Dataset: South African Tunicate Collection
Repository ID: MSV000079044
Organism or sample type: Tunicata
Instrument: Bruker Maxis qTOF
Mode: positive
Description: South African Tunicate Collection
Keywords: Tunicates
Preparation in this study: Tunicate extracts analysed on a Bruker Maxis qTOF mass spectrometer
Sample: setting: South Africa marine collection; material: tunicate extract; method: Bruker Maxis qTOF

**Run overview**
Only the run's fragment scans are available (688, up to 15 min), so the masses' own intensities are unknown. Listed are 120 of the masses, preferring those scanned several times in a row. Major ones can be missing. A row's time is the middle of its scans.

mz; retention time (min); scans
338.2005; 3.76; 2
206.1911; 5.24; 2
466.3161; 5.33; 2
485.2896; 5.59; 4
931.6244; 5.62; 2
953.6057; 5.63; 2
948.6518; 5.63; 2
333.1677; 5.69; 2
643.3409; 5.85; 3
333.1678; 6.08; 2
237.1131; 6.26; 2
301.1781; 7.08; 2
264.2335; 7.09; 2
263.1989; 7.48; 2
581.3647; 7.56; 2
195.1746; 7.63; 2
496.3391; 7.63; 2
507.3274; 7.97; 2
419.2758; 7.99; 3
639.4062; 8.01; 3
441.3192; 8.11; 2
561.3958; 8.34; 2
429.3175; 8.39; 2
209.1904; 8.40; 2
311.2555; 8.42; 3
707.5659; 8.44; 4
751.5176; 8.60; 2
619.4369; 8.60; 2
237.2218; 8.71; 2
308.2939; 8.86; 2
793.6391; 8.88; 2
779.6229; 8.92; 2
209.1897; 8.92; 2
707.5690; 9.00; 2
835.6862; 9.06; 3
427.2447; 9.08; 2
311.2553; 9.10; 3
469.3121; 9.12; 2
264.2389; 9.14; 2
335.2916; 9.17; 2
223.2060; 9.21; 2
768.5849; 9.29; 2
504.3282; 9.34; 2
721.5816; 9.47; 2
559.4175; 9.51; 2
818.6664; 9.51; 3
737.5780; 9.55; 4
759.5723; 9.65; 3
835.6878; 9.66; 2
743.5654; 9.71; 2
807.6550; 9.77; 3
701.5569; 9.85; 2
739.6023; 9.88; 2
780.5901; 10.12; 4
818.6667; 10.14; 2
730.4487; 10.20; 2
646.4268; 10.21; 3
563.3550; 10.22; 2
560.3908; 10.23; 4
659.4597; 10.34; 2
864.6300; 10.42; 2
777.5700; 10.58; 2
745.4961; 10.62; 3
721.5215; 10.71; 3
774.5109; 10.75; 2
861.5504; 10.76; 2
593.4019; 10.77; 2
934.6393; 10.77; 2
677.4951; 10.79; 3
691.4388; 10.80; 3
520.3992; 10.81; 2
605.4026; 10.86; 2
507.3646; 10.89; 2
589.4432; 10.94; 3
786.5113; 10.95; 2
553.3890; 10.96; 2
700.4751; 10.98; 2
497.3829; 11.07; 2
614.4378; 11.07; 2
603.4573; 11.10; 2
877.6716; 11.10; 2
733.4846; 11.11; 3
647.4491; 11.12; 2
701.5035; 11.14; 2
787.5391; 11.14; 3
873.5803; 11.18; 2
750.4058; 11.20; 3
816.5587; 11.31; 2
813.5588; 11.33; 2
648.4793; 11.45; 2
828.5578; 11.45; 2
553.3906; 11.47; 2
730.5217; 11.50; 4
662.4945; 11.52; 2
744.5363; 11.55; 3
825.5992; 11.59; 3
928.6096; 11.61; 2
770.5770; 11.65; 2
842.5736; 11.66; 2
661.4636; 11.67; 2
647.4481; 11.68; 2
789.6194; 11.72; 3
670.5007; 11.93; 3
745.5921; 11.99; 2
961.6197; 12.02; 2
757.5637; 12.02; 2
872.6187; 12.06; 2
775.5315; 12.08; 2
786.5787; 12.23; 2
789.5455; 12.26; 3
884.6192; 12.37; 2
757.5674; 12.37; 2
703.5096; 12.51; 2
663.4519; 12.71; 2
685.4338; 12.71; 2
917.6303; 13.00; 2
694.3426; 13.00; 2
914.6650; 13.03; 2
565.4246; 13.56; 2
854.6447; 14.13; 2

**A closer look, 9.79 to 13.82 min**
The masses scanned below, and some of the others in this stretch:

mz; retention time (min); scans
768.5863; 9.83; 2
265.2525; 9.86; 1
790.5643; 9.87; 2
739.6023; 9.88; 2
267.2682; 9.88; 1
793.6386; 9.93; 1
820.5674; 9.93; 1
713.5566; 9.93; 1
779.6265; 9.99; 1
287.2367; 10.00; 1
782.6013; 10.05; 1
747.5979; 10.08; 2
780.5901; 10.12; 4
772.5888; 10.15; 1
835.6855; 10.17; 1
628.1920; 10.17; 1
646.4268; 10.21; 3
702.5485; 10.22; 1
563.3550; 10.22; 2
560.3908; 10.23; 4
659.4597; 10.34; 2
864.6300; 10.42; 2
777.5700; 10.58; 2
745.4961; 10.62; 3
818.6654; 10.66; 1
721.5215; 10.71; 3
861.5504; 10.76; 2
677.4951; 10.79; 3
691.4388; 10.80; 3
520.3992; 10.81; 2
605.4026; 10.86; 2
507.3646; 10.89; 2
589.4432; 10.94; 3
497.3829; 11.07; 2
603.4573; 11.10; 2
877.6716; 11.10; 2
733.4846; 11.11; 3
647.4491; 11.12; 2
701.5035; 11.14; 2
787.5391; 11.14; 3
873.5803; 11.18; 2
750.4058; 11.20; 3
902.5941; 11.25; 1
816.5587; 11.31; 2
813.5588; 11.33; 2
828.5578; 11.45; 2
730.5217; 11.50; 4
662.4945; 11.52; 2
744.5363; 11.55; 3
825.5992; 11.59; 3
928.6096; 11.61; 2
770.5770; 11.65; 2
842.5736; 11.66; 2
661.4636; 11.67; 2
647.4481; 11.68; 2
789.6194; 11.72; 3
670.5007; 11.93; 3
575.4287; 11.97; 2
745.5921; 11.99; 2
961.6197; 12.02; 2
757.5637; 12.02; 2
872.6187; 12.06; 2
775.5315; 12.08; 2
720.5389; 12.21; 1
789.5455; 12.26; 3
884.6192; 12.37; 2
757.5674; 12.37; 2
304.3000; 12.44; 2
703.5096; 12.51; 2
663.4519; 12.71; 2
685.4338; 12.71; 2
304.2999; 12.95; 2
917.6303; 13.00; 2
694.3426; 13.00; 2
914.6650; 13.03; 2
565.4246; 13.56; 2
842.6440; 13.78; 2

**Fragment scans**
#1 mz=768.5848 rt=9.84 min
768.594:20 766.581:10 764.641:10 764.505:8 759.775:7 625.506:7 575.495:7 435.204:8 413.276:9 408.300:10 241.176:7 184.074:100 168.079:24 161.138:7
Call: A weak lead: PC O-36:4, C44H82NO7P, [M+H]+. A better scan would help confirm this. Confidence 0.69.
Peaks: 168.079 C5H15NO3P+ | 184.074 C5H15NO4P+ | 768.594 precursor

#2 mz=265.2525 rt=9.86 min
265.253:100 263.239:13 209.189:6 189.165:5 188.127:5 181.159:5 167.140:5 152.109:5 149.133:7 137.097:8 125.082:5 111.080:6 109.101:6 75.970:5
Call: Tentative composition C18H33O+.

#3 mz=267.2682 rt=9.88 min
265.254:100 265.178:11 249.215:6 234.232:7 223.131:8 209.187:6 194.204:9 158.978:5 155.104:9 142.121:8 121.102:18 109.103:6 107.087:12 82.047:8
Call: Tentative composition C18H35O+.

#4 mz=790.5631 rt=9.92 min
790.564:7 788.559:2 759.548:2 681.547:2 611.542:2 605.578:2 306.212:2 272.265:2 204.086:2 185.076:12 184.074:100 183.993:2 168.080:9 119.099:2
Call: Appears at about the same time as scan 1, and together they fit one molecule, C44H82NO7P, as [M+H]+ there and [M+Na]+ here. Going by this scan only: Likely the lipid PC 34:2;O2 (C42H80NO10P, [M+H]+). Confidence 0.75.
Peaks: 168.080 C5H15NO3P+ | 184.074 C5H15NO4P+

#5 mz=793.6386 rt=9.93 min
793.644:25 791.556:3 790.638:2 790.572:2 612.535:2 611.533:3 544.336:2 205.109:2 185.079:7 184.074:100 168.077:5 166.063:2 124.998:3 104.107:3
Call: C43H90N2O8P+; most likely C43H86NO8P as [M+NH4]+. No structure assigned. Confidence 0.87.
Peaks: 168.077 C5H15NO3P+ | 184.074 C5H15NO4P+ | 793.644 precursor

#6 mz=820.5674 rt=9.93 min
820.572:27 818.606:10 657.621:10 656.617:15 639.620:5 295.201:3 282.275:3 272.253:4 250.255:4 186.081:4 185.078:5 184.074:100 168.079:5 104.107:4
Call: Tentative composition C43H83NO11P+. A better scan would help confirm this. Confidence 0.69.
Peaks: 104.107 C5H14NO+ | 168.079 C5H15NO3P+ | 184.074 C5H15NO4P+ | 656.617 C40H82NO5+ loss of C3HO6P | 820.572 precursor

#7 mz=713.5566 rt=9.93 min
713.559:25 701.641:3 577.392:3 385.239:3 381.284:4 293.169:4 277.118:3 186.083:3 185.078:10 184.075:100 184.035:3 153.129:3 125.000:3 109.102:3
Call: Tentative composition C40H78N2O6P+. Confidence 0.88. Class: Sphingolipids.

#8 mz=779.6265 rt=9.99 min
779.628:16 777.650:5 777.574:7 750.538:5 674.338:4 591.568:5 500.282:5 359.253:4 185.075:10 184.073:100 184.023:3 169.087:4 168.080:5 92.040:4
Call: A weak lead: PC 34:0, C42H84NO8P, [M+NH4]+. A better scan would help confirm this. Confidence 0.67.
Peaks: 184.073 C5H15NO4P+ | 779.628 precursor

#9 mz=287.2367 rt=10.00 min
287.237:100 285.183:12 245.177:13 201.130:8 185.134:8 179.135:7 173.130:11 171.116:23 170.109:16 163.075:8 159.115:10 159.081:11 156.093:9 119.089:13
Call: C20H31O+; most likely C20H30O as [M+H]+. No structure assigned.

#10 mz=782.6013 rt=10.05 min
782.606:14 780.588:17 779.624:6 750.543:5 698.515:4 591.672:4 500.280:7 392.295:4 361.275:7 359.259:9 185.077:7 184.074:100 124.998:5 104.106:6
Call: Tentative composition C45H85NO7P+. Confidence 0.58.
Peaks: 104.106 C5H14NO+ | 184.074 C5H15NO4P+ | 359.259 C23H35O3+ | 361.275 C23H37O3+ | 500.280 C25H43NO7P+ | 782.606 precursor

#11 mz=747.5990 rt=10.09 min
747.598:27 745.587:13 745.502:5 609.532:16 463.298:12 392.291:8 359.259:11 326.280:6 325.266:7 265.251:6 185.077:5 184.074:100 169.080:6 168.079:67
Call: C41H84N2O7P+; most likely C41H83N2O7P as [M+H]+. No structure assigned. Confidence 0.73. Class: Glycerophospholipids.
Peaks: 168.079 C5H15NO3P+ | 184.074 C5H15NO4P+ | 392.291 C20H43NO4P+ | 747.598 precursor

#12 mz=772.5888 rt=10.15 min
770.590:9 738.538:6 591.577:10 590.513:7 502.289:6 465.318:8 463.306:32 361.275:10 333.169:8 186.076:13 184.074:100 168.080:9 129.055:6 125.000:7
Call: Tentative composition C43H83NO8P+. Confidence 0.78.
Peaks: 125.000 C2H6O4P+ | 129.055 C6H9O3+ | 168.080 C12H10N+ | 184.074 C5H15NO4P+ | 361.275 C23H37O3+ | 590.513 C37H68NO4+ loss of C6H15O4P

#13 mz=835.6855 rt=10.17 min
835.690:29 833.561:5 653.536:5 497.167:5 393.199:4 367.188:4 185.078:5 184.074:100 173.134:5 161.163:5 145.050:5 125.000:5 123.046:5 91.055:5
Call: C46H96N2O8P+; most likely C46H95N2O8P as [M+H]+. No structure assigned. Confidence 0.86.
Peaks: 91.055 C7H7+ | 125.000 C2H6O4P+ | 145.050 C6H9O4+ | 173.134 C13H17+ | 184.074 C5H15NO4P+ | 835.690 precursor

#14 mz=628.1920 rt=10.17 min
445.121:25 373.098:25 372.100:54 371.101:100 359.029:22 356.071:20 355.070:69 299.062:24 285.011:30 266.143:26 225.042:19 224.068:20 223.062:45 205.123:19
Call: No annotation.

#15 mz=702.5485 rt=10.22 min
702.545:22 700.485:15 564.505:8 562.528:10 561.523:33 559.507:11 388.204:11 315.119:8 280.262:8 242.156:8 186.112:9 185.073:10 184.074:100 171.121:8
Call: Candidate ion formulas, none certain: C39H77NO7P+ 0.19.

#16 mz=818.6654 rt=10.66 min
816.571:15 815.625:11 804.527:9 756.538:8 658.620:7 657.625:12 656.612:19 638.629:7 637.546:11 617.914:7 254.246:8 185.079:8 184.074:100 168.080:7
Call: Likely the lipid PC 38:0 (C46H92NO8P, [M+H]+). Confidence 0.75.
Peaks: 184.074 C5H15NO4P+ | 638.629 C44H80NO+ | 656.612 C40H83NO3P+ loss of C6H10O5 | 657.625 C44H81O3+

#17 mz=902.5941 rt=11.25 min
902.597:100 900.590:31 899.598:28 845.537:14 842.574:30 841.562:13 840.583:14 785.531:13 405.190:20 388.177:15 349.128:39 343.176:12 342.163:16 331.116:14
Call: Neutral losses: C2H4O2 to 842.574.

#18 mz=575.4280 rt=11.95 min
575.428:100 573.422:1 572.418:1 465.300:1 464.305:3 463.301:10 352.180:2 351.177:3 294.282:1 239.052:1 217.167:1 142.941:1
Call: C33H60NaO6+; most likely C33H60O6 as [M+Na]+. No structure assigned. A better scan would help confirm this. Confidence 0.72.
Possible structures for C33H60O6 [M+Na]+ (probability): 0.22 tris(2-ethylhexyl) cyclohexane-1,2,4-tricarboxylate, CCCCC(CC)COC(=O)C1CCC(C(=O)OCC(CC)CCCC)C(C(=O)OCC(CC)CCCC)C1 | 0.07 tris(2-ethylhexyl) cyclohexane-1,3,5-tricarboxylate, CCCCC(CC)COC(=O)C1CC(C(=O)OCC(CC)CCCC)CC(C(=O)OCC(CC)CCCC)C1 | 0.03 tris(2-ethylhexyl) cyclohexane-1,2,3-tricarboxylate, CCCCC(CC)COC(=O)C1CCCC(C(=O)OCC(CC)CCCC)C1C(=O)OCC(CC)CCCC | 0.68 none of these
Peaks: 239.052 C9H12NaO6+ | 351.177 C17H28NaO6+ | 463.301 C25H44NaO6+ loss of C8H16 | 575.428 precursor

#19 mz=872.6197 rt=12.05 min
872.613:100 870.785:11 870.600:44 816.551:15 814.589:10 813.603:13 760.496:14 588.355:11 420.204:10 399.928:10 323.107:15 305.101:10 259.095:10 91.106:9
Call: No confident match or formula.

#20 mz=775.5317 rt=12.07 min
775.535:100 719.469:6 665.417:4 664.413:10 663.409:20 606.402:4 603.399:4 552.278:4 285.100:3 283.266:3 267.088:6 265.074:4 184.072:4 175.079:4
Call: Neutral losses: C4H8 to 719.469.

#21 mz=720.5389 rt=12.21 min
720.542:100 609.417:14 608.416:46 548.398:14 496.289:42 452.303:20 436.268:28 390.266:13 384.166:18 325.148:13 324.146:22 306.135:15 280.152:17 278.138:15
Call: Candidate ion formulas, none certain: C42H74NO8+ 0.45; C40H75NNaO8+ 0.12.

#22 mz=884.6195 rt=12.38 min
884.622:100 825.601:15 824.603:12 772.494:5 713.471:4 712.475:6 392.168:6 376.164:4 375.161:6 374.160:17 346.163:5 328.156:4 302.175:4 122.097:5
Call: Neutral losses: C2H4O2 to 824.603. Low-mass fragments fit 122.097 C8H12N+.

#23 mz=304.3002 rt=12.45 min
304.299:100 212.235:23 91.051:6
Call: Ion formula C21H38N+; adduct and structure open. A better scan would help confirm this.

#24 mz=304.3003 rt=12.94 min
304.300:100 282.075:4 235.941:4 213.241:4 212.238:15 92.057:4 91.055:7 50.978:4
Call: Ion formula C21H38N+; adduct and structure open. Confidence 0.98. Class: Benzene and substituted derivatives. A better scan would help confirm this.
Peaks: 91.055 C7H7+ | 212.238 C14H30N+ loss of C7H8 | 304.300 precursor

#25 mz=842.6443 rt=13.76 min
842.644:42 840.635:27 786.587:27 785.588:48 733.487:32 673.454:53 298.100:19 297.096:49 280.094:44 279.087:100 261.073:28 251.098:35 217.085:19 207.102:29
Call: Neutral losses: C4H8 to 786.587.

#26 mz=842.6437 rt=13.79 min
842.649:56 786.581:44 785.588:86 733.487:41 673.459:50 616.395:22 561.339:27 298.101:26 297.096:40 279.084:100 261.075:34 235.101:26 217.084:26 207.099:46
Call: Neutral losses: C4H8 to 786.581.

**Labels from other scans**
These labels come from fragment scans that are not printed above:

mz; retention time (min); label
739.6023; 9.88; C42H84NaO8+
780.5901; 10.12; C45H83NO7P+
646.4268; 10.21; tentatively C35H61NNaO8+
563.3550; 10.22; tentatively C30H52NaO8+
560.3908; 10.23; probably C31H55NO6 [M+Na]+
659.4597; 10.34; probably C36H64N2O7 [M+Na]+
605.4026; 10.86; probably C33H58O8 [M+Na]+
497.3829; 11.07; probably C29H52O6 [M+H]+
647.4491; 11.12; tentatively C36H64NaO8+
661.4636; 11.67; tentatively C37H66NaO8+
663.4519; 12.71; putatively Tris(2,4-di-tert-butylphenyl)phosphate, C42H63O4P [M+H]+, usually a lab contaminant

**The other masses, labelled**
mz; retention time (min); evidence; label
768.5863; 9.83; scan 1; tentatively PC O-36:4, C44H82NO7P [M+H]+
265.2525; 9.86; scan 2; tentatively C18H33O+
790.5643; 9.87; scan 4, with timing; likely PC 34:2;O2, C42H80NO10P [M+H]+, though it may just be [M+Na]+ of the molecule that gives 768.5863 (tentatively PC O-36:4)
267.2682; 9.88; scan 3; tentatively C18H35O+
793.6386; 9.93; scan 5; probably C43H86NO8P [M+NH4]+
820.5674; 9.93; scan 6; tentatively C43H83NO11P+
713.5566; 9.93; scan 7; tentatively C40H78N2O6P+
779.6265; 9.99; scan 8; tentatively PC 34:0, C42H84NO8P [M+NH4]+
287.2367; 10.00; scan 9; probably C20H30O [M+H]+
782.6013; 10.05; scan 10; tentatively C45H85NO7P+
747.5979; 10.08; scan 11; probably C41H83N2O7P [M+H]+
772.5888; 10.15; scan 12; tentatively C43H83NO8P+
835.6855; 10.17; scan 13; probably C46H95N2O8P [M+H]+
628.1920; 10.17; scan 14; unlabelled
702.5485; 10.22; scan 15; unlabelled
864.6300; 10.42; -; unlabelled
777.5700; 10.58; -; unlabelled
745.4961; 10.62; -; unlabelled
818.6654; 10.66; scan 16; likely PC 38:0, C46H92NO8P [M+H]+
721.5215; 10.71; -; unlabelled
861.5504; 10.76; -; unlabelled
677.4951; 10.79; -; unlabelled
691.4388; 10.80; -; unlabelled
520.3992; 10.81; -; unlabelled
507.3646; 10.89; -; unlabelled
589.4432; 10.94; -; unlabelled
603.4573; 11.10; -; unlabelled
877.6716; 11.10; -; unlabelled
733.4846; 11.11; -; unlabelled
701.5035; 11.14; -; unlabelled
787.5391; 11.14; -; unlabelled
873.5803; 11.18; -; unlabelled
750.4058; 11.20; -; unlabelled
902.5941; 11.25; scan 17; unlabelled
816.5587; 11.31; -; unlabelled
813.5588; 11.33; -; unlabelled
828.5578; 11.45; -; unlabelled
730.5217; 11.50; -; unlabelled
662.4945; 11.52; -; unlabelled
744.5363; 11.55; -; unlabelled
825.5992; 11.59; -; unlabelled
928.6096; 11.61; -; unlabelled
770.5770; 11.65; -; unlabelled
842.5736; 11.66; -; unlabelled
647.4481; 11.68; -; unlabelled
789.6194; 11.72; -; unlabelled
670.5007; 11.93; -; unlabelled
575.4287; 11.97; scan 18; probably C33H60O6 [M+Na]+
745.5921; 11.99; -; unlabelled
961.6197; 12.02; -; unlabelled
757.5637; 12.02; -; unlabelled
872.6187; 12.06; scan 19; unlabelled
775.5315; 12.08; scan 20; unlabelled
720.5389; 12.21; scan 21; unlabelled
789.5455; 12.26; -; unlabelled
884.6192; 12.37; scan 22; unlabelled
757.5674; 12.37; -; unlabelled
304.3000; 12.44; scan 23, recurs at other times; probably C21H38N+ (perhaps background, or a peak's tail)
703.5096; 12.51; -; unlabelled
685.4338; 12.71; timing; probably [M+Na]+ of the molecule that gives 663.4519 (putatively Tris(2,4-di-tert-butylphenyl)phosphate), usually a lab contaminant
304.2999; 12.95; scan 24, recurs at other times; probably C21H38N+ (perhaps background, or a peak's tail)
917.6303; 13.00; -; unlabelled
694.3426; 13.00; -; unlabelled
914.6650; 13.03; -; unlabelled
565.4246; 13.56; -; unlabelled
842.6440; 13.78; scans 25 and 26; unlabelled

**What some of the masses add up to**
- At 12.71 min, 2 masses probably come from one molecule, putatively Tris(2,4-di-tert-butylphenyl)phosphate (C42H63O4P), usually a lab contaminant: 663.4519 [M+H]+ and 685.4338 [M+Na]+.